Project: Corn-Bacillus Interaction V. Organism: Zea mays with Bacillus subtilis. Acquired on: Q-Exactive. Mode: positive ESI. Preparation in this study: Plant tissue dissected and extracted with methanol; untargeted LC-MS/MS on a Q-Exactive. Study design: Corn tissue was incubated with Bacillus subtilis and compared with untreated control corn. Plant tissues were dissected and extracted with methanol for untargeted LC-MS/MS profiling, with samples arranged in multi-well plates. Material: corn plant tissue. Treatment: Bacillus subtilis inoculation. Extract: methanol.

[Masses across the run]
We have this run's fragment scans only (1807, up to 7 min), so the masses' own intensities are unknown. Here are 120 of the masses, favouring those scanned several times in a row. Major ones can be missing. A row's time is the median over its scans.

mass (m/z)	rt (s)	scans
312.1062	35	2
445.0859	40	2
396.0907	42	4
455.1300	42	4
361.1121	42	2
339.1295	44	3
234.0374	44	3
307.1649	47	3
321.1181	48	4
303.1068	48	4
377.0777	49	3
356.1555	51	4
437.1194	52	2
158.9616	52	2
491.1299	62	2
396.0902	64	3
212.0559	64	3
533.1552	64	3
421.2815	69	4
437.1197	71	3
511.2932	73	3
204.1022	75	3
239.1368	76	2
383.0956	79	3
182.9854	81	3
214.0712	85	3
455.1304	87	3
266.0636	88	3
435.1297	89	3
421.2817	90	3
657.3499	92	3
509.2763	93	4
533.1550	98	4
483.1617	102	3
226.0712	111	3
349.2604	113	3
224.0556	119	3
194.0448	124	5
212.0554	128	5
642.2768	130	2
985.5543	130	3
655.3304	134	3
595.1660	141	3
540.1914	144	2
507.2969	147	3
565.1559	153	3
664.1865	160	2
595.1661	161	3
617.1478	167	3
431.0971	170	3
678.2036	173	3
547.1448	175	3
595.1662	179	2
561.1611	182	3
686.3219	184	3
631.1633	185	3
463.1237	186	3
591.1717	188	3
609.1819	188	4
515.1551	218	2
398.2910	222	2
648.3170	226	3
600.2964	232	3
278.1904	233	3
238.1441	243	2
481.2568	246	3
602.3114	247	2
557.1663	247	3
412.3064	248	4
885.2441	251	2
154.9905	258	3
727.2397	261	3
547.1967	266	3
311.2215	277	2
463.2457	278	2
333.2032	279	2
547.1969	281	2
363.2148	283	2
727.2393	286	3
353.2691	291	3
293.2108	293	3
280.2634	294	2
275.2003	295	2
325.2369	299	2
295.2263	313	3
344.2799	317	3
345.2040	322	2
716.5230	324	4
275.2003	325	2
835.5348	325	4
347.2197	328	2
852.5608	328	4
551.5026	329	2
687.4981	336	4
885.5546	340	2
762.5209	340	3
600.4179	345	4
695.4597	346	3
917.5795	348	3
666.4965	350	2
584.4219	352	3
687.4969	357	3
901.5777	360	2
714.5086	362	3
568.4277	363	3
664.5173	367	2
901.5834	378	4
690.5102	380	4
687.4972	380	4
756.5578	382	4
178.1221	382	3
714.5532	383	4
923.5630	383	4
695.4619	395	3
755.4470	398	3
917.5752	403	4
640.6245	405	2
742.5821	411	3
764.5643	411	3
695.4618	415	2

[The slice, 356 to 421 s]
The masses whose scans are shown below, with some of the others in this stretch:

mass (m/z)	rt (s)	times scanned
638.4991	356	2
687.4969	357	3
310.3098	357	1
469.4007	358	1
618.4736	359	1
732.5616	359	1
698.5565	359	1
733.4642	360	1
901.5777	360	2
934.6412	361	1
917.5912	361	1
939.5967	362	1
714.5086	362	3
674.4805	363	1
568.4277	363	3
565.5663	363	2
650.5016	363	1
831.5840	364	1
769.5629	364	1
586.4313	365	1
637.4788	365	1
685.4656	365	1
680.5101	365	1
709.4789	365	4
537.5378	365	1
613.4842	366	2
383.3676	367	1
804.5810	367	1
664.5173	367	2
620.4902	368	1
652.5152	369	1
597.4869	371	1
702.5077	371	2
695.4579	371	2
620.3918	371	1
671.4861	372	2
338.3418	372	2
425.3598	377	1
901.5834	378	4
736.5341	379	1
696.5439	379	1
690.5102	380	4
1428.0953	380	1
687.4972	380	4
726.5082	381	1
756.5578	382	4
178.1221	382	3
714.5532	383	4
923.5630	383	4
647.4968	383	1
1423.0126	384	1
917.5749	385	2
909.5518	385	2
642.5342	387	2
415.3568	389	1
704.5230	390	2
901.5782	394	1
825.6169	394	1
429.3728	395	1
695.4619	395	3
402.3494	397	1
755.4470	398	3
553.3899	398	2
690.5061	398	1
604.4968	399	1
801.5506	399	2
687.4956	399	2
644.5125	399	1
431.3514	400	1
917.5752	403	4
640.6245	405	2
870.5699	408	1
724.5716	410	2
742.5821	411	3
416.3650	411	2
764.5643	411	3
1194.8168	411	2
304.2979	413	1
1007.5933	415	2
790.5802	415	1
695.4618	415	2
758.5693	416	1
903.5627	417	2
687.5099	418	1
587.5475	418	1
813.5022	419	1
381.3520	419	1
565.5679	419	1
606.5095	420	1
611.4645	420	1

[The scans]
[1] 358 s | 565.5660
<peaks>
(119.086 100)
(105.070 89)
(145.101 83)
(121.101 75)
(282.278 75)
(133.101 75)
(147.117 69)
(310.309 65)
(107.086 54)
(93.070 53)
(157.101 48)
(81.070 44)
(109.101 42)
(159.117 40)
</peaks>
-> Tentatively N-[2-(hexadecanoylamino)ethyl]octadecanamide, CCCCCCCCCCCCCCCCCC(=O)NCCNC(=O)CCCCCCCCCCCCCCC or a related isomer (C36H72N2O2, [M+H]+). A better scan would help confirm this.
Annotated peaks: m/z 310.309 C20H40NO+; m/z 282.278 C18H36NO+; m/z 159.117 C12H15+; m/z 157.101 C12H13+; m/z 147.117 C11H15+; m/z 145.101 C11H13+; m/z 133.101 C10H13+; m/z 121.101 C9H13+; m/z 119.086 C9H11+; m/z 109.101 C8H13+; m/z 107.086 C8H11+; m/z 105.070 C8H9+; m/z 93.070 C7H9+; m/z 81.070 C6H9+

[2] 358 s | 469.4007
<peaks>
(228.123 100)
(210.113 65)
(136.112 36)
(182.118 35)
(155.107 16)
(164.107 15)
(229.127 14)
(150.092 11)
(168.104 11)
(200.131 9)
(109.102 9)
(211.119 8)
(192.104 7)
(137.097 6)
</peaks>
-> Candidate ion formulas, none certain: C27H53N2O4+, score 0.62. The first would be C27H52N2O4 as [M+H]+. Assuming C27H53N2O4+: fragment formulas: 228.123 C11H18NO4+, 210.113 C11H16NO3+, 182.118 C10H16NO2+, 164.107 C10H14NO+, 155.107 C9H15O2+, 150.092 C9H12NO+, 136.112 C9H14N+.

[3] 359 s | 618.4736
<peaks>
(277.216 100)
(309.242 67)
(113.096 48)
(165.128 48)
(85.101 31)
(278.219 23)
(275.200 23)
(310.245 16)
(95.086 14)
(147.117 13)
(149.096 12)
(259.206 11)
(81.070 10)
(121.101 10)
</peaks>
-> Candidate ion formulas, none certain: C37H64NO6+, score 0.78. Assuming C37H64NO6+: assigned ions: 309.242 C19H33O3+, 277.216 C18H29O2+, 275.200 C18H27O2+, 259.206 C18H27O+, 165.128 C11H17O+, 149.096 C10H13O+, 147.117 C11H15+, 121.101 C9H13+, 113.096 C7H13O+, 95.086 C7H11+, 85.101 C6H13+, 81.070 C6H9+.

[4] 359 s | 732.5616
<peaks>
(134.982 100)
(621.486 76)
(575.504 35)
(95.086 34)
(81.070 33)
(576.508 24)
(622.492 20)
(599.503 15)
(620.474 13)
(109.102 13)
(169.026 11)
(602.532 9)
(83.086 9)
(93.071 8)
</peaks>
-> Low-mass fragments fit 95.086 C7H11+, 83.086 C6H11+, 81.070 C6H9+.

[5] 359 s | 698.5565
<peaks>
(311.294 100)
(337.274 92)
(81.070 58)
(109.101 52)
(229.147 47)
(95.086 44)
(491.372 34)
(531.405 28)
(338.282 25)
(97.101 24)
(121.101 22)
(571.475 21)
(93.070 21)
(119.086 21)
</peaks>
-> Best ion formula, uncertain: C40H76NO8+.
Annotated peaks: m/z 571.475 C37H63O4+; m/z 337.274 C21H37O3+; m/z 311.294 C20H39O2+; m/z 229.147 C15H19NO+•; m/z 121.101 C9H13+; m/z 119.086 C9H11+; m/z 109.101 C8H13+; m/z 97.101 C7H13+; m/z 95.086 C7H11+; m/z 93.070 C7H9+; m/z 81.070 C6H9+

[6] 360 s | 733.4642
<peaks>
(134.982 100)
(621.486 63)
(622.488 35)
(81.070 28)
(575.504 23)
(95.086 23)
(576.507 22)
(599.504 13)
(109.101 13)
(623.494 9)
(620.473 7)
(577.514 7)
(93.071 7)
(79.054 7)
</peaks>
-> Low-mass fragments fit 109.101 C8H13+, 95.086 C7H11+, 81.070 C6H9+, 79.054 C6H7+.

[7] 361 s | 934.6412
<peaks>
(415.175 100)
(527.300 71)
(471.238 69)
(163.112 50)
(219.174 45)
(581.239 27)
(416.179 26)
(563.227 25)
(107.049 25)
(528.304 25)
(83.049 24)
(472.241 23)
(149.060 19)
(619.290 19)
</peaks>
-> Likely CC(C)(C)c1cc(CCC(=O)OCC(CO)(COC(=O)CCc2cc(C(C)(C)C)c(O)c(C(C)(C)C)c2)COC(=O)CCc2cc(C(C)(C)C)c(O)c(C(C)(C)C)c2)cc(C(C)(C)C)c1O (C56H84O10, [M+NH4]+).
Annotated peaks: m/z 581.239 C32H37O10+; m/z 527.300 C31H43O7+; m/z 471.238 C27H35O7+; m/z 415.175 C23H27O7+; m/z 219.174 C15H23O+ from *Cc1cc(C(C)(C)C)c(O)c(C(C)(C)C)c1; m/z 163.112 C11H15O+; m/z 149.060 C9H9O2+; m/z 107.049 C7H7O+ hydroxybenzyl; m/z 83.049 C5H7O+
Chance of each structure for C56H84O10 [M+NH4]+: CC(C)(C)c1cc(CCC(=O)OCC(CO)(COC(=O)CCc2cc(C(C)(C)C)c(O)c(C(C)(C)C)c2)COC(=O)CCc2cc(C(C)(C)C)c(O)c(C(C)(C)C)c2)cc(C(C)(C)C)c1O: 75%; other: 25%

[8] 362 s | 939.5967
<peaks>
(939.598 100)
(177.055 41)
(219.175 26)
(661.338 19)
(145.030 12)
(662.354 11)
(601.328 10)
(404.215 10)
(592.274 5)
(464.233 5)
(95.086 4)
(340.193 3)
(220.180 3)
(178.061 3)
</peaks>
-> Comes out with scan 7, and the two masses fit one molecule, C56H84O10, as [M+NH4]+ there and [M+Na]+ here. Going by this scan only: A weak lead: PI 42:6, C51H87O13P, [M+H]+. A better scan would help confirm this.
Annotated peaks: m/z 939.598 C51H88O13P+ (precursor); m/z 661.338 C32H54O12P+; m/z 219.175 C15H23O+; m/z 177.055 C10H9O3+; m/z 95.086 C7H11+

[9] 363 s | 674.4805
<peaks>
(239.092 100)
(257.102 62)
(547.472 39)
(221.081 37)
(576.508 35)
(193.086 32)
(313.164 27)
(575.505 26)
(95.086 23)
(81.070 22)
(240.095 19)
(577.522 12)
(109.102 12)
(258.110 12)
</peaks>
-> Best ion formula, uncertain: C37H70O8P+. The selected precursor is its M+1 isotope peak.

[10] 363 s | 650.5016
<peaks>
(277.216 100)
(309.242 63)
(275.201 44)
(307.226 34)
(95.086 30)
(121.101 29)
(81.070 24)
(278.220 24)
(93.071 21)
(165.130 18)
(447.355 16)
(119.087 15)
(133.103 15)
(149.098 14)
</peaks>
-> Best ion formula, uncertain: C38H68NO7+. A better scan would help confirm this.
Annotated peaks: m/z 309.242 C19H33O3+; m/z 307.226 C19H31O3+; m/z 277.216 C18H29O2+; m/z 275.201 C18H27O2+; m/z 121.101 C9H13+; m/z 95.086 C7H11+; m/z 93.071 C7H9+; m/z 81.070 C6H9+

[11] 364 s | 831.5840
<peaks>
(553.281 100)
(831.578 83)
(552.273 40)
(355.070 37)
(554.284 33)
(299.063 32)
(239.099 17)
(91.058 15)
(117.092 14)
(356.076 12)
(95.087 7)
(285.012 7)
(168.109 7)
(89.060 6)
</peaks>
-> Low-mass fragments fit 117.092 C6H13O2+, 89.060 C4H9O2+.

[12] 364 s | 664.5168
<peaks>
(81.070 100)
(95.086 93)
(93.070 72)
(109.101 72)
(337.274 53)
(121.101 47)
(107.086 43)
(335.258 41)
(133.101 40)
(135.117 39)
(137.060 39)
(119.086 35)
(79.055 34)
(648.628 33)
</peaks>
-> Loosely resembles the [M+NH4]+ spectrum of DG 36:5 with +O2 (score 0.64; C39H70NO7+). Candidate ion formulas, none certain: C39H70NO7+, score 0.44. Low-mass fragments fit 135.117 C10H15+, 133.101 C10H13+, 121.101 C9H13+, 119.086 C9H11+, 109.101 C8H13+, 107.086 C8H11+, 95.086 C7H11+, 93.070 C7H9+, 81.070 C6H9+.

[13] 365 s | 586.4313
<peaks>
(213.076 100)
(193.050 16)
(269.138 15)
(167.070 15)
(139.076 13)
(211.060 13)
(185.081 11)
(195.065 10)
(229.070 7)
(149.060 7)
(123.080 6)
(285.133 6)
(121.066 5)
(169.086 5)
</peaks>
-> Best ion formula, uncertain: C32H60NO8+.
Annotated peaks: m/z 285.133 C14H21O6+; m/z 269.138 C14H21O5+; m/z 229.070 C10H13O6+; m/z 213.076 C10H13O5+; m/z 211.060 C10H11O5+; m/z 195.065 C10H11O4+; m/z 193.050 C10H9O4+; m/z 185.081 C9H13O4+; m/z 169.086 C9H13O3+; m/z 167.070 C9H11O3+; m/z 149.060 C9H9O2+; m/z 139.076 C8H11O2+; m/z 123.080 C8H11O+

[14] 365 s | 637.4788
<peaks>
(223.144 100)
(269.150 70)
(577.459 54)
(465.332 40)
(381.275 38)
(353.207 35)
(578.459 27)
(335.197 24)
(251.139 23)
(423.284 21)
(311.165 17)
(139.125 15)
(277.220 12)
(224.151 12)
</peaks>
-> Candidate ion formulas, none certain: C36H65N2O7+, score 0.41. Neutral losses: C2H4O2 to 577.459.

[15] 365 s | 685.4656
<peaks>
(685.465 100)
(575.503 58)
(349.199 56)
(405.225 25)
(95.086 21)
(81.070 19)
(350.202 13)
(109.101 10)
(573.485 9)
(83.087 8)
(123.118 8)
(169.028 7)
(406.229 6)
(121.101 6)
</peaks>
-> Ion C39H66NaO8+, likely [M+Na]+ of C39H66O8; structure open. This ion alone may not settle the call.
Annotated peaks: m/z 685.465 C39H66NaO8+ (precursor); m/z 405.225 C21H34NaO6+; m/z 349.199 C18H30NaO5+; m/z 121.101 C9H13+; m/z 109.101 C8H13+; m/z 95.086 C7H11+; m/z 83.087 C6H11+; m/z 81.070 C6H9+

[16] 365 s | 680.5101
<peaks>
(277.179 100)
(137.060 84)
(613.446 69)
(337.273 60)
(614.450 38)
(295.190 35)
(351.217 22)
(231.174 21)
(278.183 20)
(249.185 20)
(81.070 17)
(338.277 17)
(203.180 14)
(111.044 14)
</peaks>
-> Elutes with scan 15, and the two masses fit one molecule, C39H66O8, as [M+Na]+ there and [M+NH4]+ here. That would make the ion C39H70NO8+.
Annotated peaks: m/z 613.446 C38H61O6+; m/z 351.217 C20H31O5+; m/z 337.273 C21H37O3+; m/z 295.190 C17H27O4+; m/z 277.179 C17H25O3+; m/z 249.185 C16H25O2+; m/z 231.174 C16H23O+; m/z 203.180 C15H23+; m/z 137.060 C8H9O2+; m/z 111.044 C6H7O2+; m/z 81.070 C6H9+

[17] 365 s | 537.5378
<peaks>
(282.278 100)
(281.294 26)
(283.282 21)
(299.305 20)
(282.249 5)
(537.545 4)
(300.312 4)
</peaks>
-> Tentatively N-[2-(hexadecanoylamino)ethyl]hexadecanamide, CCCCCCCCCCCCCCCC(=O)NCCNC(=O)CCCCCCCCCCCCCCC or a related isomer (C34H68N2O2, [M+H]+).
Annotated peaks: m/z 299.305 C18H39N2O+; m/z 282.278 C18H36NO+; m/z 281.294 C18H37N2+

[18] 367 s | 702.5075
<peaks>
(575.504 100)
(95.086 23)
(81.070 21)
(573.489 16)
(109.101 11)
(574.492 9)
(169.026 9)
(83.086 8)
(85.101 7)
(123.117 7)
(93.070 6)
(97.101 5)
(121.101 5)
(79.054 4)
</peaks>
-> Best ion formula, uncertain: C38H73NO8P+.
Annotated peaks: m/z 575.504 C37H67O4+; m/z 573.489 C37H65O4+; m/z 169.026 C4H10O5P+; m/z 123.117 C9H15+; m/z 121.101 C9H13+; m/z 109.101 C8H13+; m/z 97.101 C7H13+; m/z 95.086 C7H11+; m/z 93.070 C7H9+; m/z 85.101 C6H13+; m/z 83.086 C6H11+; m/z 81.070 C6H9+; m/z 79.054 C6H7+
Chance of each structure for C38H69O8P [M+NH4]+: CCC=CCC=CCC=CCCCCCCCC(=O)OC(COC(=O)CCCCCCCCCCCCCCC)COP(=O)(O)OC: 13%; other: 87%

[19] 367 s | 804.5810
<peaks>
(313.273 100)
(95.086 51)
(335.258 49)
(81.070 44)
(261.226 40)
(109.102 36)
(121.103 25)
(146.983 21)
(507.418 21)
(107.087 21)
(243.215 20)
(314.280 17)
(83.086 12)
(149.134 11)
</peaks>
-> Low-mass fragments fit 95.086 C7H11+, 83.086 C6H11+, 81.070 C6H9+.

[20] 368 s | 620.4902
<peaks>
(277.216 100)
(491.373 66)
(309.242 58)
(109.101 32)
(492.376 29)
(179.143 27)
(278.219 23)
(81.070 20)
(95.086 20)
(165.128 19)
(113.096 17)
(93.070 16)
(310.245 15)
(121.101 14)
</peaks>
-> Candidate ion formulas, none certain: C37H66NO6+, score 0.30. Low-mass fragments fit 165.128 C11H17O+, 121.101 C9H13+, 113.096 C7H13O+, 109.101 C8H13+, 95.086 C7H11+, 93.070 C7H9+, 81.070 C6H9+.

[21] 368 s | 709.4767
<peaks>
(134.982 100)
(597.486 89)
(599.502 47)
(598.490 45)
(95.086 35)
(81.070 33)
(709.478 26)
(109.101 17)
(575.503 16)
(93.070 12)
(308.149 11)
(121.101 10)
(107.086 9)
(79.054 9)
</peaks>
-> Ion C38H71NaO8P+, likely [M+Na]+ of C38H71O8P; structure open. Class: Glycerophospholipids.
Annotated peaks: m/z 709.478 C38H71NaO8P+ (precursor); m/z 599.502 C37H68NaO4+; m/z 134.982 CH5NaO4P+; m/z 121.101 C9H13+; m/z 109.101 C8H13+; m/z 107.086 C8H11+; m/z 95.086 C7H11+; m/z 93.070 C7H9+; m/z 81.070 C6H9+; m/z 79.054 C6H7+

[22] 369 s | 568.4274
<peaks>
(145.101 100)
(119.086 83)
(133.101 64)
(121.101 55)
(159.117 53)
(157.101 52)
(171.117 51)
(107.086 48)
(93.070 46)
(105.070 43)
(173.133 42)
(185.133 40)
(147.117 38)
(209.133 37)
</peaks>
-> Candidate ion formulas, none certain: C36H59NO2P+, score 0.13. Low-mass fragments fit 173.133 C13H17+, 171.117 C13H15+, 159.117 C12H15+, 157.101 C12H13+, 147.117 C11H15+, 145.101 C11H13+, 133.101 C10H13+, 121.101 C9H13+, 119.086 C9H11+, 107.086 C8H11+, 105.070 C8H9+, 93.070 C7H9+.

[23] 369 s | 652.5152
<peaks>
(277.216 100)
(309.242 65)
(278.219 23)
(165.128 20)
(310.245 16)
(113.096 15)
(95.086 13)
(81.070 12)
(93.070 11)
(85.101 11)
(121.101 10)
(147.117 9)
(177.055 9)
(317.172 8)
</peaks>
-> Low-mass fragments fit 165.128 C11H17O+, 147.117 C11H15+, 121.101 C9H13+, 113.096 C7H13O+, 95.086 C7H11+, 93.070 C7H9+, 85.101 C6H13+, 81.070 C6H9+.

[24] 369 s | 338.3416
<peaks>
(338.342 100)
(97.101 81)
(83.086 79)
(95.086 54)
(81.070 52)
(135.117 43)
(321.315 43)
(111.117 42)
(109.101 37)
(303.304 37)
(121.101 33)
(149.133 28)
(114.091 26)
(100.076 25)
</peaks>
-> Ion C22H44NO+, likely [M+H]+ of C22H43NO; structure open.
Annotated peaks: m/z 338.342 C22H44NO+ (precursor); m/z 321.315 C22H41O+ loss of NH3; m/z 303.304 C22H39+ loss of H2O + NH3; m/z 149.133 C11H17+; m/z 135.117 C10H15+; m/z 121.101 C9H13+; m/z 114.091 C6H12NO+; m/z 111.117 C8H15+; m/z 109.101 C8H13+; m/z 100.076 C5H10NO+; m/z 97.101 C7H13+; m/z 95.086 C7H11+; m/z 83.086 C6H11+; m/z 81.070 C6H9+

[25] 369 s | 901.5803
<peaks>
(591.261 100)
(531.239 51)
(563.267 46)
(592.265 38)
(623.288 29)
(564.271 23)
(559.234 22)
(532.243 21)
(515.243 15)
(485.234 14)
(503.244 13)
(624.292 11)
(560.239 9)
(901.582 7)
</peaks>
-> Ion C56H77N4O6+, likely [M+H]+ of C56H76N4O6; structure open.
Annotated peaks: m/z 901.582 C56H77N4O6+ (precursor); m/z 623.288 C36H39N4O6+; m/z 591.261 C35H35N4O5+; m/z 563.267 C34H35N4O4+; m/z 559.234 C34H31N4O4+; m/z 531.239 C33H31N4O3+
Chance of each structure for C56H76N4O6 [M+H]+: C=CC1=C(C)C2=NC1=CC1=NC(=CC3=C(C)C4=C(O)C(OC)(C(=O)OC)C(=C5NC(=C2)C(C)C5CCC(=O)OCC=C(C)CCCC(C)CCCC(C)CCCC(C)C)C4=N3)C(CC)=C1C: 19%; other: 81%

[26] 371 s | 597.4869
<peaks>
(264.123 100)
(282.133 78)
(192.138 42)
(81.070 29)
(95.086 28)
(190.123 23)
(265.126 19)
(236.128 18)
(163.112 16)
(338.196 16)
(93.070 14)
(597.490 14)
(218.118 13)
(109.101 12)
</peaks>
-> Ion formula C39H65O4+; adduct and structure open. A better scan would help confirm this. Much of the strong signal is not assigned to this ion.

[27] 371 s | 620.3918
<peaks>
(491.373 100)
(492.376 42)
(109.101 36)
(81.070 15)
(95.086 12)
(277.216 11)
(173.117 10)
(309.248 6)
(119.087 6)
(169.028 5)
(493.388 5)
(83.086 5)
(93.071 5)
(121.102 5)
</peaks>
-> Low-mass fragments fit 109.101 C8H13+, 95.086 C7H11+, 81.070 C6H9+.

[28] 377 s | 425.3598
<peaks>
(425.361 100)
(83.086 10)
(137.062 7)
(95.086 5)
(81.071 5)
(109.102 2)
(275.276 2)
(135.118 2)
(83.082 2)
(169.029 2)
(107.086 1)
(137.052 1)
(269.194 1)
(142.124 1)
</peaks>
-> Ion C24H50NaO4+, likely [M+Na]+ of C24H50O4; structure open. This ion alone may not settle the call.
Annotated peaks: m/z 425.361 C24H50NaO4+ (precursor); m/z 135.118 C10H15+; m/z 109.102 C8H13+; m/z 107.086 C8H11+; m/z 95.086 C7H11+; m/z 83.086 C6H11+; m/z 81.071 C6H9+

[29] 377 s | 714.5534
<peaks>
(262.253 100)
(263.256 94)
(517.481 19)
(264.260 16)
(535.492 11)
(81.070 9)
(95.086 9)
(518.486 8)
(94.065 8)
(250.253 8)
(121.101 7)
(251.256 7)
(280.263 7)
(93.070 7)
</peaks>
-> A weak lead: HexCer 34:2;O3, C40H75NO9, [M+H]+.

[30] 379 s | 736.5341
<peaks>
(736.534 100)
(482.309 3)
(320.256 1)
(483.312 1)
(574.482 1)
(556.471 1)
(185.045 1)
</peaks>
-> Appears at about the same time as scan 29, and the two masses fit one molecule, C40H75NO9, as [M+H]+ there and [M+Na]+ here. The ion is then C40H75NNaO9+.
Annotated peaks: m/z 736.534 C40H75NNaO9+ (precursor); m/z 574.482 C34H65NNaO4+; m/z 556.471 C34H63NNaO3+; m/z 482.309 C24H45NNaO7+; m/z 320.256 C18H35NNaO2+; m/z 185.045 C8H9O5+

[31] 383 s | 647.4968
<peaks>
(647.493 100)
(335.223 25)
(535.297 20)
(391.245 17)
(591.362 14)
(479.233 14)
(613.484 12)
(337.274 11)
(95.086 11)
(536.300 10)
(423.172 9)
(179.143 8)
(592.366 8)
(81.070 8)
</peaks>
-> Low-mass fragments fit 95.086 C7H11+, 81.070 C6H9+.

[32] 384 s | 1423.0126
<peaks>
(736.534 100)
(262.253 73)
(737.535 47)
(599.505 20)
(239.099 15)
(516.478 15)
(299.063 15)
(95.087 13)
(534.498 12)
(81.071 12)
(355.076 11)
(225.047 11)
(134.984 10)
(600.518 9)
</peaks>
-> Low-mass fragments fit 81.071 C6H9+.

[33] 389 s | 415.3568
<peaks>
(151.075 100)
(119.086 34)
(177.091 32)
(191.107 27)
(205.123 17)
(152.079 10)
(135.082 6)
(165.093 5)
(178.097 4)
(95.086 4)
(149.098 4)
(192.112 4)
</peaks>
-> Ion formula C28H47O2+; adduct and structure open.
Annotated peaks: m/z 205.123 C13H17O2+; m/z 191.107 C12H15O2+; m/z 177.091 C11H13O2+; m/z 151.075 C9H11O2+; m/z 119.086 C9H11+
Chance of each structure for C28H46O2 [M+H]+: CC(C)=CCCC(C)CCCC(C)CCCC1(C)CCc2cc(O)c(C)c(C)c2O1: 23%; CC(=CCCC1(C)CCc2c(C)c(O)cc(C)c2O1)CCCC(C)CCCC(C)C: 16%; CC(=CCC1=C(C)C(=O)C=C(C)C1=O)CCCC(C)CCCC(C)CCCC(C)C: 3%; other: 58%

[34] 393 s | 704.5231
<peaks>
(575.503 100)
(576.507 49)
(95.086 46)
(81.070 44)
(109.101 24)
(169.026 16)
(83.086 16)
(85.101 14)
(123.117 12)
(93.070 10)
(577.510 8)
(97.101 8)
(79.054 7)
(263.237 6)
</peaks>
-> Tentatively CCCCCC=CCC=CCCCCCCCC(=O)OC(COC(=O)CCCCCCCCCCCCCCC)COP(=O)(O)OC or a related isomer (C38H71O8P, [M+NH4]+). Class: Glycerophospholipids.
Annotated peaks: m/z 575.503 C37H67O4+; m/z 263.237 C18H31O+; m/z 169.026 C4H10O5P+; m/z 123.117 C9H15+; m/z 109.101 C8H13+; m/z 97.101 C7H13+; m/z 95.086 C7H11+; m/z 93.070 C7H9+; m/z 85.101 C6H13+; m/z 83.086 C6H11+; m/z 81.070 C6H9+; m/z 79.054 C6H7+

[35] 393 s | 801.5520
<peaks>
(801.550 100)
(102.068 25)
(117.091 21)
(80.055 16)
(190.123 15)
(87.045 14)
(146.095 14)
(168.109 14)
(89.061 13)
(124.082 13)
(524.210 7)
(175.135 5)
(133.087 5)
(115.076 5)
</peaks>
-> Low-mass fragments fit 117.091 C6H13O2+, 115.076 C6H11O2+, 87.045 C4H7O2+.

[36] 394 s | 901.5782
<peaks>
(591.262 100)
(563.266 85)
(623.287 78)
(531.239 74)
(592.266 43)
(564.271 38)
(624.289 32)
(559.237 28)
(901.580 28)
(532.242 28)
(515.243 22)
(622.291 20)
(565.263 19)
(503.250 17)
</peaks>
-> Ion C56H77N4O6+, likely [M+H]+ of C56H76N4O6; structure open.
Annotated peaks: m/z 901.580 C56H77N4O6+ (precursor); m/z 623.287 C36H39N4O6+; m/z 622.291 C37H40N3O6+; m/z 591.262 C35H35N4O5+; m/z 563.266 C34H35N4O4+; m/z 559.237 C34H31N4O4+; m/z 531.239 C33H31N4O3+
Chance of each structure for C56H76N4O6 [M+H]+: C=CC1=C(C)C2=NC1=CC1=NC(=CC3=C(C)C4=C(O)C(OC)(C(=O)OC)C(=C5NC(=C2)C(C)C5CCC(=O)OCC=C(C)CCCC(C)CCCC(C)CCCC(C)C)C4=N3)C(CC)=C1C: 19%; other: 81%

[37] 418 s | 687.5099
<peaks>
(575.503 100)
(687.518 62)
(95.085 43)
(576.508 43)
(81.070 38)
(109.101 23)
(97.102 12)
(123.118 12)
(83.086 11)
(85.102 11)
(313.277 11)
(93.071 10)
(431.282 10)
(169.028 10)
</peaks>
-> Low-mass fragments fit 109.101 C8H13+, 95.085 C7H11+, 93.071 C7H9+, 85.102 C6H13+, 83.086 C6H11+, 81.070 C6H9+.

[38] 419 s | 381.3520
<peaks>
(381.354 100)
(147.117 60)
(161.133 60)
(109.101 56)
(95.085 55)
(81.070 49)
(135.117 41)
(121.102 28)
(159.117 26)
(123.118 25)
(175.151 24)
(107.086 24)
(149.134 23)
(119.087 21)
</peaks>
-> Ion formula C28H45+; adduct and structure open. Class: Steroids and steroid derivatives.
Annotated peaks: m/z 381.354 C28H45+ (precursor); m/z 161.133 C12H17+; m/z 159.117 C12H15+; m/z 147.117 C11H15+; m/z 135.117 C10H15+; m/z 121.102 C9H13+; m/z 109.101 C8H13+; m/z 107.086 C8H11+; m/z 95.085 C7H11+; m/z 81.070 C6H9+

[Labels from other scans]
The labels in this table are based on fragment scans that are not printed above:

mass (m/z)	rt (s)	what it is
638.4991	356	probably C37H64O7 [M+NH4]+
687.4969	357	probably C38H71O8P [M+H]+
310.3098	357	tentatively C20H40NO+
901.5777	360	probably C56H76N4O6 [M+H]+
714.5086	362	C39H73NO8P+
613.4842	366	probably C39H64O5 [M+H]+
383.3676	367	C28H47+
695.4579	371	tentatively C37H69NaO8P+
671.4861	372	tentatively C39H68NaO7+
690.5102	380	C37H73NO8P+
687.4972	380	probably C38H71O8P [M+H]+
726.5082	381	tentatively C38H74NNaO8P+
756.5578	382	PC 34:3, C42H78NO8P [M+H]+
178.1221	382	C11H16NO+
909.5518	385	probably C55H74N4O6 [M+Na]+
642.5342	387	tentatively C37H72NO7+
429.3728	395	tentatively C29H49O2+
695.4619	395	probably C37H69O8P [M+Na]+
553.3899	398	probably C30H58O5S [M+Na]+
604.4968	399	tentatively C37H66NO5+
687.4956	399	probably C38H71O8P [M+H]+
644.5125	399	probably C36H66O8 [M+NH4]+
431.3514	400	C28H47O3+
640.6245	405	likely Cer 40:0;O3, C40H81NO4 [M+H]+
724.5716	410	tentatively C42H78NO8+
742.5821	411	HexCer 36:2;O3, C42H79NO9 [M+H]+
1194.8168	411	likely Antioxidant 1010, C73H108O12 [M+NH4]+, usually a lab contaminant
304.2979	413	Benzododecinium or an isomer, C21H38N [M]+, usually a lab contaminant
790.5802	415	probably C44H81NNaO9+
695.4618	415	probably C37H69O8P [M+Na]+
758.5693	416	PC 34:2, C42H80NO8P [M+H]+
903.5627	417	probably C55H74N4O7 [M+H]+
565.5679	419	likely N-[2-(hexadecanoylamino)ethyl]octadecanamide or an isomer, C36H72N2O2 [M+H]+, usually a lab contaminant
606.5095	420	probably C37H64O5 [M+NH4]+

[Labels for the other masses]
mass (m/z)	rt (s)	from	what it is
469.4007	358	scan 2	unknown
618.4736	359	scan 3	unknown
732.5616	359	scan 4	unknown
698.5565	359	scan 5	tentatively C40H76NO8+
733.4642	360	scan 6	unknown
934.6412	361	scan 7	likely CC(C)(C)c1cc(CCC(=O)OCC(CO)(COC(=O)CCc2cc(C(C)(C)C)c(O)c(C(C)(C)C)c2)COC(=O)CCc2cc(C(C)(C)C)c(O)c(C(C)(C)C)c2)cc(C(C)(C)C)c1O, C56H84O10 [M+NH4]+, usually a lab contaminant
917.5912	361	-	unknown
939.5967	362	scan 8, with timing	tentatively PI 42:6, C51H87O13P [M+H]+, though it may just be [M+Na]+ of the molecule that gives 934.6412 (C56H84O10), usually a lab contaminant
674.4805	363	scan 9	perhaps an isotope peak of C37H70O8P+
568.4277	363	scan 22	unknown
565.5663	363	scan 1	tentatively N-[2-(hexadecanoylamino)ethyl]octadecanamide or an isomer, C36H72N2O2 [M+H]+, usually a lab contaminant
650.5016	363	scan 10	tentatively C38H68NO7+
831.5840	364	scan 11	unknown
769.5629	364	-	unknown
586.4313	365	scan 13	tentatively C32H60NO8+
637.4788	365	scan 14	unknown
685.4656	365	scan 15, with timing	probably [M+Na]+ of the molecule that gives 680.5101 (C39H66O8)
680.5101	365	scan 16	probably C39H66O8 [M+NH4]+
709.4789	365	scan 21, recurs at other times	probably C38H71O8P [M+Na]+ (perhaps background, or a peak's tail)
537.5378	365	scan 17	tentatively N-[2-(hexadecanoylamino)ethyl]hexadecanamide or an isomer, C34H68N2O2 [M+H]+, usually a lab contaminant
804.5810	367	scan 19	unknown
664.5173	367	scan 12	unknown
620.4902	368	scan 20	unknown
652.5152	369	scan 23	unknown
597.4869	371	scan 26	probably C39H65O4+ (the spectrum may be mixed)
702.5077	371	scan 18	tentatively C38H73NO8P+
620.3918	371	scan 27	unknown
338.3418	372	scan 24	probably C22H43NO [M+H]+
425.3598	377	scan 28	probably C24H50O4 [M+Na]+
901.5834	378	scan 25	probably C56H76N4O6 [M+H]+
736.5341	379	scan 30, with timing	probably [M+Na]+ of the molecule that gives 714.5532 (tentatively HexCer 34:2;O3)
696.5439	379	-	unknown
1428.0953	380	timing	probably [2M+H]+ of the molecule that gives 714.5532 (tentatively HexCer 34:2;O3)
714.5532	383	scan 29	tentatively HexCer 34:2;O3, C40H75NO9 [M+H]+
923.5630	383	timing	probably [M+Na]+ of the molecule that gives 901.5834 (C56H76N4O6)
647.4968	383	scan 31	unknown
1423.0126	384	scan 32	unknown
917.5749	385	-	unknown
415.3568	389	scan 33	C28H47O2+
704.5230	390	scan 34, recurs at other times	tentatively CCCCCC=CCC=CCCCCCCCC(=O)OC(COC(=O)CCCCCCCCCCCCCCC)COP(=O)(O)OC or an isomer, C38H71O8P [M+NH4]+ (perhaps background, or a peak's tail)
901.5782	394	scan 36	probably C56H76N4O6 [M+H]+
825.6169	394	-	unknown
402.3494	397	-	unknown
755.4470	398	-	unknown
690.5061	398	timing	probably [M+NH4]+ of the molecule that gives 695.4619 (C37H69O8P)
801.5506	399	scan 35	unknown
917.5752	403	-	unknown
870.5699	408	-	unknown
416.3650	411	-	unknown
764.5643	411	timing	probably [M+Na]+ of the molecule that gives 742.5821 (HexCer 36:2;O3)
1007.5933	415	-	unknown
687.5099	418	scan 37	unknown
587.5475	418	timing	probably [M+Na]+ of the molecule that gives 565.5679 (likely N-[2-(hexadecanoylamino)ethyl]octadecanamide or an isomer), usually a lab contaminant
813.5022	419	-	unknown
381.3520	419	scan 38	C28H45+
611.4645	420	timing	probably [M+Na]+ of the molecule that gives 606.5095 (C37H64O5)

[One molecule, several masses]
- At 365 s, 2 masses probably come from one molecule, C39H66O8: 680.5101 [M+NH4]+ and 685.4656 [M+Na]+.
- At 378 s, 2 masses probably come from one molecule, C56H76N4O6: 901.5834 [M+H]+ and 923.5630 [M+Na]+.
- At 383 s, 3 masses probably come from one molecule, tentatively HexCer 34:2;O3 (C40H75NO9): 714.5532 [M+H]+, 736.5341 [M+Na]+ and 1428.0953 [2M+H]+.
- At 395 s, 2 masses probably come from one molecule, C37H69O8P: 695.4619 [M+Na]+ and 690.5061 [M+NH4]+.
- At 411 s, 2 masses probably come from one molecule, HexCer 36:2;O3 (C42H79NO9): 742.5821 [M+H]+ and 764.5643 [M+Na]+.
- At 419 s, 2 masses probably come from one molecule, likely N-[2-(hexadecanoylamino)ethyl]octadecanamide or an isomer (C36H72N2O2), usually a lab contaminant: 565.5679 [M+H]+ and 587.5475 [M+Na]+.
- At 420 s, 2 masses probably come from one molecule, C37H64O5: 606.5095 [M+NH4]+ and 611.4645 [M+Na]+.